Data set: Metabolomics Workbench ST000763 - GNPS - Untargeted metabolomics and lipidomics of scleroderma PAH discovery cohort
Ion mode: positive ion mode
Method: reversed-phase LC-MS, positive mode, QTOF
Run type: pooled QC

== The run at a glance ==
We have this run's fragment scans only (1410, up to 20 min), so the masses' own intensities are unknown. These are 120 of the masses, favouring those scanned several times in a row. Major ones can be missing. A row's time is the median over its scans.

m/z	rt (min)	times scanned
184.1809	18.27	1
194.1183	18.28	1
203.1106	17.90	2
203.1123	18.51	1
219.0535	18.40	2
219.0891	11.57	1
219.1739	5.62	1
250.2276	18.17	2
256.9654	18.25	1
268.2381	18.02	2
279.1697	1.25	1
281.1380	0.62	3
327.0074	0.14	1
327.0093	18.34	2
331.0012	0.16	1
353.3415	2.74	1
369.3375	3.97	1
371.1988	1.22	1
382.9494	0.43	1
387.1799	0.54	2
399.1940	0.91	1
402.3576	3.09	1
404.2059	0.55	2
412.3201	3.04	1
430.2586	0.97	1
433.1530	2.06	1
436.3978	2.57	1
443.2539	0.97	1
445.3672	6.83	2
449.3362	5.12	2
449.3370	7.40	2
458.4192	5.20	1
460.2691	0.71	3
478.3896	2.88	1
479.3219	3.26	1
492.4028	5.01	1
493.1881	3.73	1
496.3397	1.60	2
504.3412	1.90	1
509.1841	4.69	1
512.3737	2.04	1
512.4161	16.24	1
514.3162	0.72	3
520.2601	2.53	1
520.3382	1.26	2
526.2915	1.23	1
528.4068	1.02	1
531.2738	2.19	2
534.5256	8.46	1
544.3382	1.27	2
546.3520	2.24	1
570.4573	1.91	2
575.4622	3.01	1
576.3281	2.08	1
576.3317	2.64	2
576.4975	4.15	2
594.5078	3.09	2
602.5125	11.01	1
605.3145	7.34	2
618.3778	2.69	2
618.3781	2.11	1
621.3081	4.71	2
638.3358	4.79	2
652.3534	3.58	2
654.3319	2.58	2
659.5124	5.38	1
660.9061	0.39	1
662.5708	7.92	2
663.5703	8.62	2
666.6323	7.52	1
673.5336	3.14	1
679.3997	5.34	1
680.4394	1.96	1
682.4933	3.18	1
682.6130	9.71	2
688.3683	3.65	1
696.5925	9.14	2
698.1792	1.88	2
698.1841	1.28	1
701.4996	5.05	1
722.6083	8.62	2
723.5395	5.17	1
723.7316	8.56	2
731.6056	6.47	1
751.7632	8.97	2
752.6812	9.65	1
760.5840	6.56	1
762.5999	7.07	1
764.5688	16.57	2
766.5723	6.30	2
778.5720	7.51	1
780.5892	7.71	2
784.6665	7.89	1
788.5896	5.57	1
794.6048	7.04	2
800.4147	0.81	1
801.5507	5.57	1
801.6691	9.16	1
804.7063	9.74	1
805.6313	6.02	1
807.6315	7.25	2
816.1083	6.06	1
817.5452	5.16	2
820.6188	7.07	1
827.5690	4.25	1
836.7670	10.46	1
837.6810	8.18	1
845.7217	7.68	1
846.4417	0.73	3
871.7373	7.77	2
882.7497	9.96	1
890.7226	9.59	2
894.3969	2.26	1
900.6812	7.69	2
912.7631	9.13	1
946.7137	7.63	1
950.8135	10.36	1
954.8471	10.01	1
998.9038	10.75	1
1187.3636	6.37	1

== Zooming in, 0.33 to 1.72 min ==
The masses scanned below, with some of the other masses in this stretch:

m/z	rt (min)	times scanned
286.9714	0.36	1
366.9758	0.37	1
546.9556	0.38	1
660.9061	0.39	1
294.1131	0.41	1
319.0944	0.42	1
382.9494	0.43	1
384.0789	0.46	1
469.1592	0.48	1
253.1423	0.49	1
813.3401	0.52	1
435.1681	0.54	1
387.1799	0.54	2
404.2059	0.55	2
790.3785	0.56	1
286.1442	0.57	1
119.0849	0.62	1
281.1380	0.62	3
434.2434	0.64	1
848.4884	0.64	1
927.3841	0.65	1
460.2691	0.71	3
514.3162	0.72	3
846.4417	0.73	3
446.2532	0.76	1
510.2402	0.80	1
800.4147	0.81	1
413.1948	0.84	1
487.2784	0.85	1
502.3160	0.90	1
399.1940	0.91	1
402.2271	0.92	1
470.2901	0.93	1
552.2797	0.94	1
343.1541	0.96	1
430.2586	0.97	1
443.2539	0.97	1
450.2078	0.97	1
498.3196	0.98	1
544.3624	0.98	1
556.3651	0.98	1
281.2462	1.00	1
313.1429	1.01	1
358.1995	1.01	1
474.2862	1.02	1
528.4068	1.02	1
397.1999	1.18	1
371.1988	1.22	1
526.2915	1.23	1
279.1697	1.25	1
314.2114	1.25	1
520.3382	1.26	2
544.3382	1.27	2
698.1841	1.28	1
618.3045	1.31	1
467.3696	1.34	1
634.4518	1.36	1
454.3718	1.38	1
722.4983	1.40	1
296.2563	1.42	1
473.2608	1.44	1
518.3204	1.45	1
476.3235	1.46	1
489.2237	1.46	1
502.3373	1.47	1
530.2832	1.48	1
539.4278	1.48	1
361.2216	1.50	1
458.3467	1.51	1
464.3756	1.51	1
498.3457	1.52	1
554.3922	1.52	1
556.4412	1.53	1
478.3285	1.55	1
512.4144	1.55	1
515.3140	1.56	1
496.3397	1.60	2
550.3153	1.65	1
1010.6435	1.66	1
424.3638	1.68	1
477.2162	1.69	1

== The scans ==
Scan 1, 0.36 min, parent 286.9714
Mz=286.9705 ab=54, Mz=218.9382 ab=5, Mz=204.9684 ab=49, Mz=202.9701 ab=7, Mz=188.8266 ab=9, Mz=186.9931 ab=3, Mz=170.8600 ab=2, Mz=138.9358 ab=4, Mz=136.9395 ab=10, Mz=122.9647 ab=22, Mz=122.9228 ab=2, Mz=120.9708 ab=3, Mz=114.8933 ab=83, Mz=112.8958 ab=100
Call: Likely inorganic or metal-containing ion.

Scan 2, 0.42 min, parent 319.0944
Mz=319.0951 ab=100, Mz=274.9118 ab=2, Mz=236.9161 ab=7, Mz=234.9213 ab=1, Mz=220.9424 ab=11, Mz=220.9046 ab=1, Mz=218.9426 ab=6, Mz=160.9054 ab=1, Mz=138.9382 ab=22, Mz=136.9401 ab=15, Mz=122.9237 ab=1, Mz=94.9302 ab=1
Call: Best ion formula, uncertain: C15H20KO5+. Another ion of the same compound would help confirm this.

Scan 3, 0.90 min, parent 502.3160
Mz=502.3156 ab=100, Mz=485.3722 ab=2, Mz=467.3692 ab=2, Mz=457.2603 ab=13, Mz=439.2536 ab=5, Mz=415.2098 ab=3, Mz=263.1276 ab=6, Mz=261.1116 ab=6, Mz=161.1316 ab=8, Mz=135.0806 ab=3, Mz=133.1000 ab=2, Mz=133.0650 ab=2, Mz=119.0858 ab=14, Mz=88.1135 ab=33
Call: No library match. No confident formula. Mass differences fit C2H7N to 457.2603. Small ions: 119.0858 C9H11+.

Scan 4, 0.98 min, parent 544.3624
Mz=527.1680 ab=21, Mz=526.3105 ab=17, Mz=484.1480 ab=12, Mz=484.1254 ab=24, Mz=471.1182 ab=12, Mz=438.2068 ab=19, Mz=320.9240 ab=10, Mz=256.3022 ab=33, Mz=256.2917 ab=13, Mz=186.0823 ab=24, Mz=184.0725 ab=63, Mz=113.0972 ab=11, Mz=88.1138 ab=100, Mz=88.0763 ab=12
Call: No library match. No confident formula. Small ions: 113.0972 C7H13O+, 88.0763 C4H10NO+.

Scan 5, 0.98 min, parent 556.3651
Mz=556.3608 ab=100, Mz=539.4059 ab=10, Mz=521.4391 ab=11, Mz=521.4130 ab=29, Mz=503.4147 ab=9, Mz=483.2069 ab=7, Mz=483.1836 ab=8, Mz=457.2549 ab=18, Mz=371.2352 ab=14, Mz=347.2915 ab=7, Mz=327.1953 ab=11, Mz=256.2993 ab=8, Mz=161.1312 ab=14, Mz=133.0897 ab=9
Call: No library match. No confident formula.

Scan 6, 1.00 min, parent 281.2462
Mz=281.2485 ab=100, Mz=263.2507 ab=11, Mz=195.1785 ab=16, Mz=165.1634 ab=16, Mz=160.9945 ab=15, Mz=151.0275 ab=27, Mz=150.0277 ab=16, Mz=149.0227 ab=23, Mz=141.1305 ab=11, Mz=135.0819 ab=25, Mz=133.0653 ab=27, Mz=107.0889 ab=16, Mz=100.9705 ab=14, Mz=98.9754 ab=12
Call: Best ion formula, uncertain: C18H33O2+.

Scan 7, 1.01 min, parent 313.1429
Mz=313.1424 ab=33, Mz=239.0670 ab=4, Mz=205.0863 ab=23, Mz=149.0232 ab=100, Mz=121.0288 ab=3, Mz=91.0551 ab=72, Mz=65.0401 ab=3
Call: Likely Benzyl butyl phthalate, CCCCOC(=O)c1ccccc1C(=O)OCc1ccccc1 or a close isomer (C19H20O4, [M+H]+). Class: Benzene and substituted derivatives.
Possible structures for C19H20O4 [M+H]+ (probability): Benzyl butyl phthalate, CCCCOC(=O)c1ccccc1C(=O)OCc1ccccc1: 45% | not listed: 55%
Assigned peaks: 91.0551: C7H7+ | 149.0232: C8H5O3+ (C11H16O lost) | 205.0863: C12H13O3+ (C7H8O lost) | 313.1424: C19H21O4+ precursor

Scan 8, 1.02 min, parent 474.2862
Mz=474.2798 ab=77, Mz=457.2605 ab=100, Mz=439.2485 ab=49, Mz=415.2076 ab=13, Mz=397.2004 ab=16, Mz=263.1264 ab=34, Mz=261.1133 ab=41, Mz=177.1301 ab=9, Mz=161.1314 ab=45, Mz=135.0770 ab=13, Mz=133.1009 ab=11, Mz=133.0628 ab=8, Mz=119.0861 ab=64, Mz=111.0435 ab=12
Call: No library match. No confident formula. Mass differences fit NH3 to 457.2605. Small ions: 133.1009 C10H13+, 119.0861 C9H11+.

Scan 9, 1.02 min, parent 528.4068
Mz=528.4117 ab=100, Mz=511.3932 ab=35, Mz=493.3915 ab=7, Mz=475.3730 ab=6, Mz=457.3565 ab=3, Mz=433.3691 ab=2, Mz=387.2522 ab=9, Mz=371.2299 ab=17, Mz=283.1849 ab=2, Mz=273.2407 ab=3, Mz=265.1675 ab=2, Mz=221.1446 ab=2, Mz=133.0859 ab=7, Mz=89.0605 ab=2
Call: Best ion formula, uncertain: C26H58NO9+. A better scan would help confirm this.

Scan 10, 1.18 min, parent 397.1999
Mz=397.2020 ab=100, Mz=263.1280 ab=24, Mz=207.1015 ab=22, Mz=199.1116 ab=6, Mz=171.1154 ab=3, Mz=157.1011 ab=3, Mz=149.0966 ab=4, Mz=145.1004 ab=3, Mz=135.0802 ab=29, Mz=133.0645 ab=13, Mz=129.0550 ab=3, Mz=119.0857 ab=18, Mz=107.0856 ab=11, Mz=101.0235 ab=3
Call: Best ion formula, uncertain: C24H29O5+.
Possible structures for C24H30O6 [M+H-H2O]+ (probability): Dimethyldibenzylidene sorbitol, Cc1ccc(C2OC3COC(c4ccc(C)c(C)c4)OC3C(C(O)CO)O2)cc1C: 10% | Cc1cc(C)cc(C2OC3COC(c4cc(C)cc(C)c4)OC3C(C(O)CO)O2)c1: 3% | not listed: 87%
Assigned peaks: 101.0235: C4H5O3+ | 107.0856: C8H11+ | 119.0857: C9H11+ | 129.0550: C6H9O3+ | 133.0645: C9H9O+ | 135.0802: C9H11O+ | 145.1004: C11H13+ | 149.0966: C10H13O+ | 157.1011: C12H13+ | 199.1116: C14H15O+ (C10H14O4 lost) | 207.1015: C12H15O3+ (C12H14O2 lost) | 263.1280: C15H19O4+ (C9H10O lost) | 397.2020: C24H29O5+ precursor

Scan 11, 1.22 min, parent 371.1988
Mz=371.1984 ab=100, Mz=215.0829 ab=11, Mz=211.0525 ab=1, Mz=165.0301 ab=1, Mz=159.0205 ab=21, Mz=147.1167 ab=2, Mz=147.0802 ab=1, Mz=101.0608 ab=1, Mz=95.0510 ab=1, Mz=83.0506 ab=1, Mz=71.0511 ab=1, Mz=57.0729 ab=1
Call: Likely metal adduct ion.

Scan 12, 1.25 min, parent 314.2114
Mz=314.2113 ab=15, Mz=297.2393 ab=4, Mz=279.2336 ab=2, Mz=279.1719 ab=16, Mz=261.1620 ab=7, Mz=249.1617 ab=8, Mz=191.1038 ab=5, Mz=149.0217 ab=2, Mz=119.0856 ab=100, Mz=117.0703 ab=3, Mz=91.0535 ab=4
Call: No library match. Tentative formulas, best first: C20H28NO2+, score 0.56. If right, neutral C20H27NO2, [M+H]+. If C20H28NO2+: assigned product ions: 119.0856 C9H11+, 91.0535 C7H7+.

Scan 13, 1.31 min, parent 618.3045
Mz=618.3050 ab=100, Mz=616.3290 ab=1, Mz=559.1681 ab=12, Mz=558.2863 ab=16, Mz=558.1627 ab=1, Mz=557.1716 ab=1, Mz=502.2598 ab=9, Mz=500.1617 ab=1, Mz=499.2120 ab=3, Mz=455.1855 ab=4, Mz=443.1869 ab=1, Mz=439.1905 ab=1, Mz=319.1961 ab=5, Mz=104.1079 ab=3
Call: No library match. No confident formula. Mass differences fit C2H4O2 to 558.2863. Small ions: 104.1079 C5H14NO+.

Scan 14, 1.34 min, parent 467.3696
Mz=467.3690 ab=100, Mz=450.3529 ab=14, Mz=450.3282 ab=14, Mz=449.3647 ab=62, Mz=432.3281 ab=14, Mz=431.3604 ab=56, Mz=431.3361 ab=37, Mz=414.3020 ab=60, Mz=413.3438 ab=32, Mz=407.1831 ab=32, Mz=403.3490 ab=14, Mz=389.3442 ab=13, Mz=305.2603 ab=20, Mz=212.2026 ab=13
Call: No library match. No confident formula.

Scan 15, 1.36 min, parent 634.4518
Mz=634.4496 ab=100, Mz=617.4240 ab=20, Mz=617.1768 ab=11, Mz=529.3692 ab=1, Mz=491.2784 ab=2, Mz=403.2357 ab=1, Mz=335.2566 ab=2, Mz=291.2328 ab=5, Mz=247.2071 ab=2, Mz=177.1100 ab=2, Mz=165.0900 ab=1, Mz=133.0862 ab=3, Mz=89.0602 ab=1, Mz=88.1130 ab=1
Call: Likely Nonoxynol-9, CCCCCCCCCc1ccc(OCCOCCOCCOCCOCCOCCOCCOCCOCCO)cc1 (C33H60O10, [M+NH4]+). Class: Phenol ethers.
Possible structures for C33H60O10 [M+NH4]+ (probability): Nonoxynol-9, CCCCCCCCCc1ccc(OCCOCCOCCOCCOCCOCCOCCOCCOCCO)cc1: 73% | CCC(C)CCC(CC)c1ccc(OCCOCCOCCOCCOCCOCCOCCOCCOCCO)cc1: 6% | CCC(C)CC(C)(CC)c1ccc(OCCOCCOCCOCCOCCOCCOCCOCCOCCO)cc1: 5% | CCCCCCC(C)(C)c1ccc(OCCOCCOCCOCCOCCOCCOCCOCCOCCO)cc1: 4% | not listed: 12%
Assigned peaks: 89.0602: C4H9O2+ | 133.0862: C6H13O3+ | 247.2071: C17H27O+ | 291.2328: C19H31O2+ | 335.2566: C21H35O3+ | 403.2357: C20H35O8+ | 617.4240: C33H61O10+ (NH3 lost) | 634.4496: C33H64NO10+ precursor

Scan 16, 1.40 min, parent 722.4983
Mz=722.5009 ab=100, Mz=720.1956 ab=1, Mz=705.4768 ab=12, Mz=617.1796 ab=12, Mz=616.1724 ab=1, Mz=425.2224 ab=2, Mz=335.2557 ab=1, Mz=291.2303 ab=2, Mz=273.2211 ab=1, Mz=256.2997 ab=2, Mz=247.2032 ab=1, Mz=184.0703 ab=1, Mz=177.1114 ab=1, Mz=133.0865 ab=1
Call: Best ion formula, uncertain: C37H72NO12+.

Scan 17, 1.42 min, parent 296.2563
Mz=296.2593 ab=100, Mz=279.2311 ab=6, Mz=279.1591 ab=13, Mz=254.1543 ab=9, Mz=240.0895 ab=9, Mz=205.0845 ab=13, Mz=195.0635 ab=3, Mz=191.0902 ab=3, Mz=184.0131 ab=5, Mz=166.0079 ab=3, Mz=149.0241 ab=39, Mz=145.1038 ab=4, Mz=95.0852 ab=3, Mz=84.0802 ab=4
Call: Best ion formula, uncertain: C18H34NO2+. A better scan would help confirm this.

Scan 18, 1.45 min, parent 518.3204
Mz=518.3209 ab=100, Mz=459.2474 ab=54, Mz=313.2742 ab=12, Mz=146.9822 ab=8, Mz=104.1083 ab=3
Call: Tentatively the lipid LPC 16:0 (C24H50NO7P, [M+Na]+).
Assigned peaks: 104.1083: C5H14NO+ | 146.9822: C2H5NaO4P+ | 313.2742: C19H37O3+ | 459.2474: C21H41NaO7P+ (C3H9N lost) | 518.3209: C24H50NNaO7P+ precursor

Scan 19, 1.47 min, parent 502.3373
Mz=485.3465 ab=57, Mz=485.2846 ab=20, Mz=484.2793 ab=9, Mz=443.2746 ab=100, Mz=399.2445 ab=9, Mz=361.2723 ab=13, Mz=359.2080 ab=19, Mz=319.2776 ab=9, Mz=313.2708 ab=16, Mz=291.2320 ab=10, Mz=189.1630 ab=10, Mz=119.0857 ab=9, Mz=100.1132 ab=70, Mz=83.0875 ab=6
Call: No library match. No confident formula. Small ions: 119.0857 C9H11+, 100.1132 C6H14N+.

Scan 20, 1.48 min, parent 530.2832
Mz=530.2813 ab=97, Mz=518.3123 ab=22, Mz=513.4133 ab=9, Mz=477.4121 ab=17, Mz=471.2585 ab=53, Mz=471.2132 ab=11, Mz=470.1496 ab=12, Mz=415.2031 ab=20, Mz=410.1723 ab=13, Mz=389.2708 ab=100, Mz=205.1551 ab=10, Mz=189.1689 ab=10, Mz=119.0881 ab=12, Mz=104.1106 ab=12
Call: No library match. No confident formula. Mass differences fit C3H9N to 471.2132.

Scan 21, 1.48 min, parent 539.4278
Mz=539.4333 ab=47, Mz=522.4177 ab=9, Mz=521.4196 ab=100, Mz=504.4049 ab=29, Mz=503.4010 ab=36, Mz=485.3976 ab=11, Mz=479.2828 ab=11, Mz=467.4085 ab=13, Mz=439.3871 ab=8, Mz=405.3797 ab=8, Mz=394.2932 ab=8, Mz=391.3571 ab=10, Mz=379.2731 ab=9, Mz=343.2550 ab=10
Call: Best ion formula, uncertain: C32H59O6+. A better scan would help confirm this.
Assigned peaks: 391.3571: C26H47O2+ (C6H12O4 lost) | 467.4085: C29H55O4+ (C3H4O2 lost) | 485.3976: C32H53O3+ (3 H2O lost) | 521.4196: C32H57O5+ (H2O lost) | 539.4333: C32H59O6+ precursor

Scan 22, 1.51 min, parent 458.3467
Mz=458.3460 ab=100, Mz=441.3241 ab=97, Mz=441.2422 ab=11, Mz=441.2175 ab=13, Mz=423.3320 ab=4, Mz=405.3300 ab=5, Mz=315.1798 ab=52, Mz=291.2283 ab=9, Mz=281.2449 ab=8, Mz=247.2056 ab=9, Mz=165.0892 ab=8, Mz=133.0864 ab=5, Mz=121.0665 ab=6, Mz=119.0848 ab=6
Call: Best ion formula, uncertain: C25H48NO6+. This spectrum alone may not be enough to confirm it.
Possible structures for C25H44O6 [M+NH4]+ (probability): CCCCCCCCCc1ccc(OCCOCCOCCOCCOCCO)cc1: 15% | not listed: 85%
Assigned peaks: 119.0848: C9H11+ | 247.2056: C17H27O+ | 315.1798: C16H27O6+ (C9H21N lost) | 441.3241: C25H45O6+ (NH3 lost) | 458.3460: C25H48NO6+ precursor

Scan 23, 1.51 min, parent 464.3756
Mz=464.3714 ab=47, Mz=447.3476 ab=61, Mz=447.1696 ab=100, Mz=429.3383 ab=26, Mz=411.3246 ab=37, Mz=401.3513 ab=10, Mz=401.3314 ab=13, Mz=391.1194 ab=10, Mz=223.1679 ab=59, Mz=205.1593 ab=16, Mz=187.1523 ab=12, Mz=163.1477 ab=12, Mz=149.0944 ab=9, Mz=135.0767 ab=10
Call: Best ion formula, uncertain: C28H50NO4+. A better scan would help confirm this.

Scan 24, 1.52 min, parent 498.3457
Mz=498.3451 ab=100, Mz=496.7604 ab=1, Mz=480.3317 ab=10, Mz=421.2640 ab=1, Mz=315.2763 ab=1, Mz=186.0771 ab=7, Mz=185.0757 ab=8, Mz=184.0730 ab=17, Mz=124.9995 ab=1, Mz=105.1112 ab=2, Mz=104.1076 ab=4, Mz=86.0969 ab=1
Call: Ion formula C24H51NO7P+; adduct and structure open. Class: Glycerophospholipids. The selected precursor is its M+2 isotope peak.

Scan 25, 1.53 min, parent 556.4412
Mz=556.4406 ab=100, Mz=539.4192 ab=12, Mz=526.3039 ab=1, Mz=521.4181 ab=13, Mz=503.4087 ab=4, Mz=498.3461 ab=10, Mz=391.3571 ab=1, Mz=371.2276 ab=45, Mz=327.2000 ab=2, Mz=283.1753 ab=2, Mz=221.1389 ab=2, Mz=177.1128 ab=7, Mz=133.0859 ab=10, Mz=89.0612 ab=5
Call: [M+NH4]+ of C28H58O9; a weak lead is Octaethylene glycol monododecyl ether, CCCCCCCCCCCCOCCOCCOCCOCCOCCOCCOCCOCCO or something close to it. Class: Organooxygen compounds.
Assigned peaks: 133.0859: C6H13O3+ | 177.1128: C8H17O4+ | 221.1389: C10H21O5+ | 327.2000: C14H31O8+ | 371.2276: C16H35O9+ (C12H27N lost) | 539.4192: C28H59O9+ (NH3 lost) | 556.4406: C28H62NO9+ precursor

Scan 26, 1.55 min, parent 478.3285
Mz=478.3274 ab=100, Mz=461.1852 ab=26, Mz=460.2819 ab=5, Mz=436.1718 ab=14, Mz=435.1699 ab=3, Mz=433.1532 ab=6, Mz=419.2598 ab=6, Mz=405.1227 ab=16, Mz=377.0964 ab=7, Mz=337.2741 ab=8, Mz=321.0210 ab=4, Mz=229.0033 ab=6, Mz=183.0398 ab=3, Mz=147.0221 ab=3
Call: Ion formula C24H49NO6P+; adduct and structure open. Another ion of the same compound would help confirm this.

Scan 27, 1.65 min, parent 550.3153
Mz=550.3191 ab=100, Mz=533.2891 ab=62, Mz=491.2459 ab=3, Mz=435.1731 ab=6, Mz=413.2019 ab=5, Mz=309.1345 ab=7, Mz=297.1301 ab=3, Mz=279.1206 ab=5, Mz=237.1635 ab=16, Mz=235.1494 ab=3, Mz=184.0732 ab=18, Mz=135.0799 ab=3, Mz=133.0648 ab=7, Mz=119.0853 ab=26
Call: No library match. Tentative formulas, best first: C28H49NNaO6S+, score 0.13. Mass differences fit NH3 to 533.2891. Small ions: 119.0853 C9H11+.

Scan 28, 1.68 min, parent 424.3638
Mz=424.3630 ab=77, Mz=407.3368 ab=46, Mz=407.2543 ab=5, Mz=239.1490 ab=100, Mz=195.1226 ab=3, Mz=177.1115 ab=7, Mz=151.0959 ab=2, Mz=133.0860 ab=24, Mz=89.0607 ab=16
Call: Likely Laureth-5, CCCCCCCCCCCCOCCOCCOCCOCCOCCO or a close isomer (C22H46O6, [M+NH4]+). Class: Organooxygen compounds.
Assigned peaks: 239.1490: C10H23O6+ (C12H27N lost) | 407.3368: C22H47O6+ (NH3 lost) | 424.3630: C22H50NO6+ precursor

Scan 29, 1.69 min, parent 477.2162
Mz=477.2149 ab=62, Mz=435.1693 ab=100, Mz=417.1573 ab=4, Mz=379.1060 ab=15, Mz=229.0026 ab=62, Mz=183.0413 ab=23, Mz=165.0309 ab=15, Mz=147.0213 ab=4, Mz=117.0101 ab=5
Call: Best ion formula, uncertain: C22H39O7P2+. Class: Benzene and substituted derivatives.
Assigned peaks: 147.0213: C5H8O3P+ | 165.0309: C5H10O4P+ | 229.0026: C5H11O6P2+ | 379.1060: C15H25O7P2+ (C7H14 lost) | 417.1573: C19H31O6P2+ (C3H8O lost) | 435.1693: C19H33O7P2+ (C3H6 lost) | 477.2149: C22H39O7P2+ precursor

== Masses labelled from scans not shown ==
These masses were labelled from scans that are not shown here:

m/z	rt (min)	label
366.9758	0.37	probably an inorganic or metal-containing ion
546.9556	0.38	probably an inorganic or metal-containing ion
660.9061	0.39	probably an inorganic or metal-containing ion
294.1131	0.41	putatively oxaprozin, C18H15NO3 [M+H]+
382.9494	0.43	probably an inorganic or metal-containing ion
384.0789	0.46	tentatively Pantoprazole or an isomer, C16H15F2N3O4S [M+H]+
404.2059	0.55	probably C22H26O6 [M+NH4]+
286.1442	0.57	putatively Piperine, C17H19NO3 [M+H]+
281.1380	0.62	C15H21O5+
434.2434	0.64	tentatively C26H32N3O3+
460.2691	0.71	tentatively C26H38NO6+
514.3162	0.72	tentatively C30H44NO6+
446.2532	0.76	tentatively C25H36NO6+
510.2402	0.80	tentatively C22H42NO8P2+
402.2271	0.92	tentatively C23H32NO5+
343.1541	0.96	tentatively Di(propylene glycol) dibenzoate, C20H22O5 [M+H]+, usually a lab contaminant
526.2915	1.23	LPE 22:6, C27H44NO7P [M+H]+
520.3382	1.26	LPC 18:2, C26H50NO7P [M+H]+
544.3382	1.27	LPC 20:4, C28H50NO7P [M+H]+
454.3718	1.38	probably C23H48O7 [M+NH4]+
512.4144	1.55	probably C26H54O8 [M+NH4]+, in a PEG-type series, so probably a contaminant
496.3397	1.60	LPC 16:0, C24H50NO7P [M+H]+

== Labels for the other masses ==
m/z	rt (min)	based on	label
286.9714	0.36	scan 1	probably an inorganic or metal-containing ion
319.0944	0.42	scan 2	tentatively C15H20KO5+
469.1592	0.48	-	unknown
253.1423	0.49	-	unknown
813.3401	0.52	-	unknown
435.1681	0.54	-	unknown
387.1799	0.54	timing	probably [M+H]+ of the molecule that gives 404.2059 (C22H26O6)
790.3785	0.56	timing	probably [2M+NH4]+ of the molecule that gives 404.2059 (C22H26O6)
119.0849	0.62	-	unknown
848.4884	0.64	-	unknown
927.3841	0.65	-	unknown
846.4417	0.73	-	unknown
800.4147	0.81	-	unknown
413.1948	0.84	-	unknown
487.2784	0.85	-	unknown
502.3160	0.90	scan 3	unknown
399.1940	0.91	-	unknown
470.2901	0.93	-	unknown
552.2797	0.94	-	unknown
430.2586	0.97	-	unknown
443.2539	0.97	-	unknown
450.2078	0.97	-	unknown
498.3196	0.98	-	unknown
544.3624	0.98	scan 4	unknown
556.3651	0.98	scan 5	unknown
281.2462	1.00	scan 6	tentatively C18H33O2+
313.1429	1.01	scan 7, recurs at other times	likely Benzyl butyl phthalate or an isomer, C19H20O4 [M+H]+, usually a lab contaminant (perhaps background, or a peak's tail)
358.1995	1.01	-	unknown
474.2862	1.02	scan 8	unknown
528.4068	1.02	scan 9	tentatively C26H58NO9+
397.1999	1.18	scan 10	tentatively C24H29O5+
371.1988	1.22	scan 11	probably a metal adduct ion
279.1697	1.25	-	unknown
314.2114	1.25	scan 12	unknown
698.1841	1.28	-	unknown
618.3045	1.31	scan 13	unknown
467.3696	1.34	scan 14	unknown
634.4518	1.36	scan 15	likely Nonoxynol-9, C33H60O10 [M+NH4]+, usually a lab contaminant
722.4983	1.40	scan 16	tentatively C37H72NO12+
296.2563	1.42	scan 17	tentatively C18H34NO2+
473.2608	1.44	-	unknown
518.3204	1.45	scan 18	tentatively LPC 16:0, C24H50NO7P [M+Na]+
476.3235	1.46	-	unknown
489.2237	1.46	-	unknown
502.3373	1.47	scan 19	unknown
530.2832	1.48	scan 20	unknown
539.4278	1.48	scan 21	tentatively C32H59O6+
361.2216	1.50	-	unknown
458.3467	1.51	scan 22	tentatively C25H48NO6+
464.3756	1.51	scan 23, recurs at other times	tentatively C28H50NO4+ (perhaps background, or a peak's tail)
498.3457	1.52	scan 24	perhaps an isotope peak of C24H51NO7P+
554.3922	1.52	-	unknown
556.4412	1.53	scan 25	tentatively Octaethylene glycol monododecyl ether or an isomer, C28H58O9 [M+NH4]+, usually a lab contaminant
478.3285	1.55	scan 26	probably C24H49NO6P+
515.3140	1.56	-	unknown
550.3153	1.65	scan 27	unknown
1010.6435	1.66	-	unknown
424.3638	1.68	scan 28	likely Laureth-5 or an isomer, C22H46O6 [M+NH4]+, usually a lab contaminant
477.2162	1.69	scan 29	tentatively C22H39O7P2+

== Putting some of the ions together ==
- At 0.55 min, 3 masses probably come from one molecule, C22H26O6: 404.2059 [M+NH4]+, 387.1799 [M+H]+ and 790.3785 [2M+NH4]+.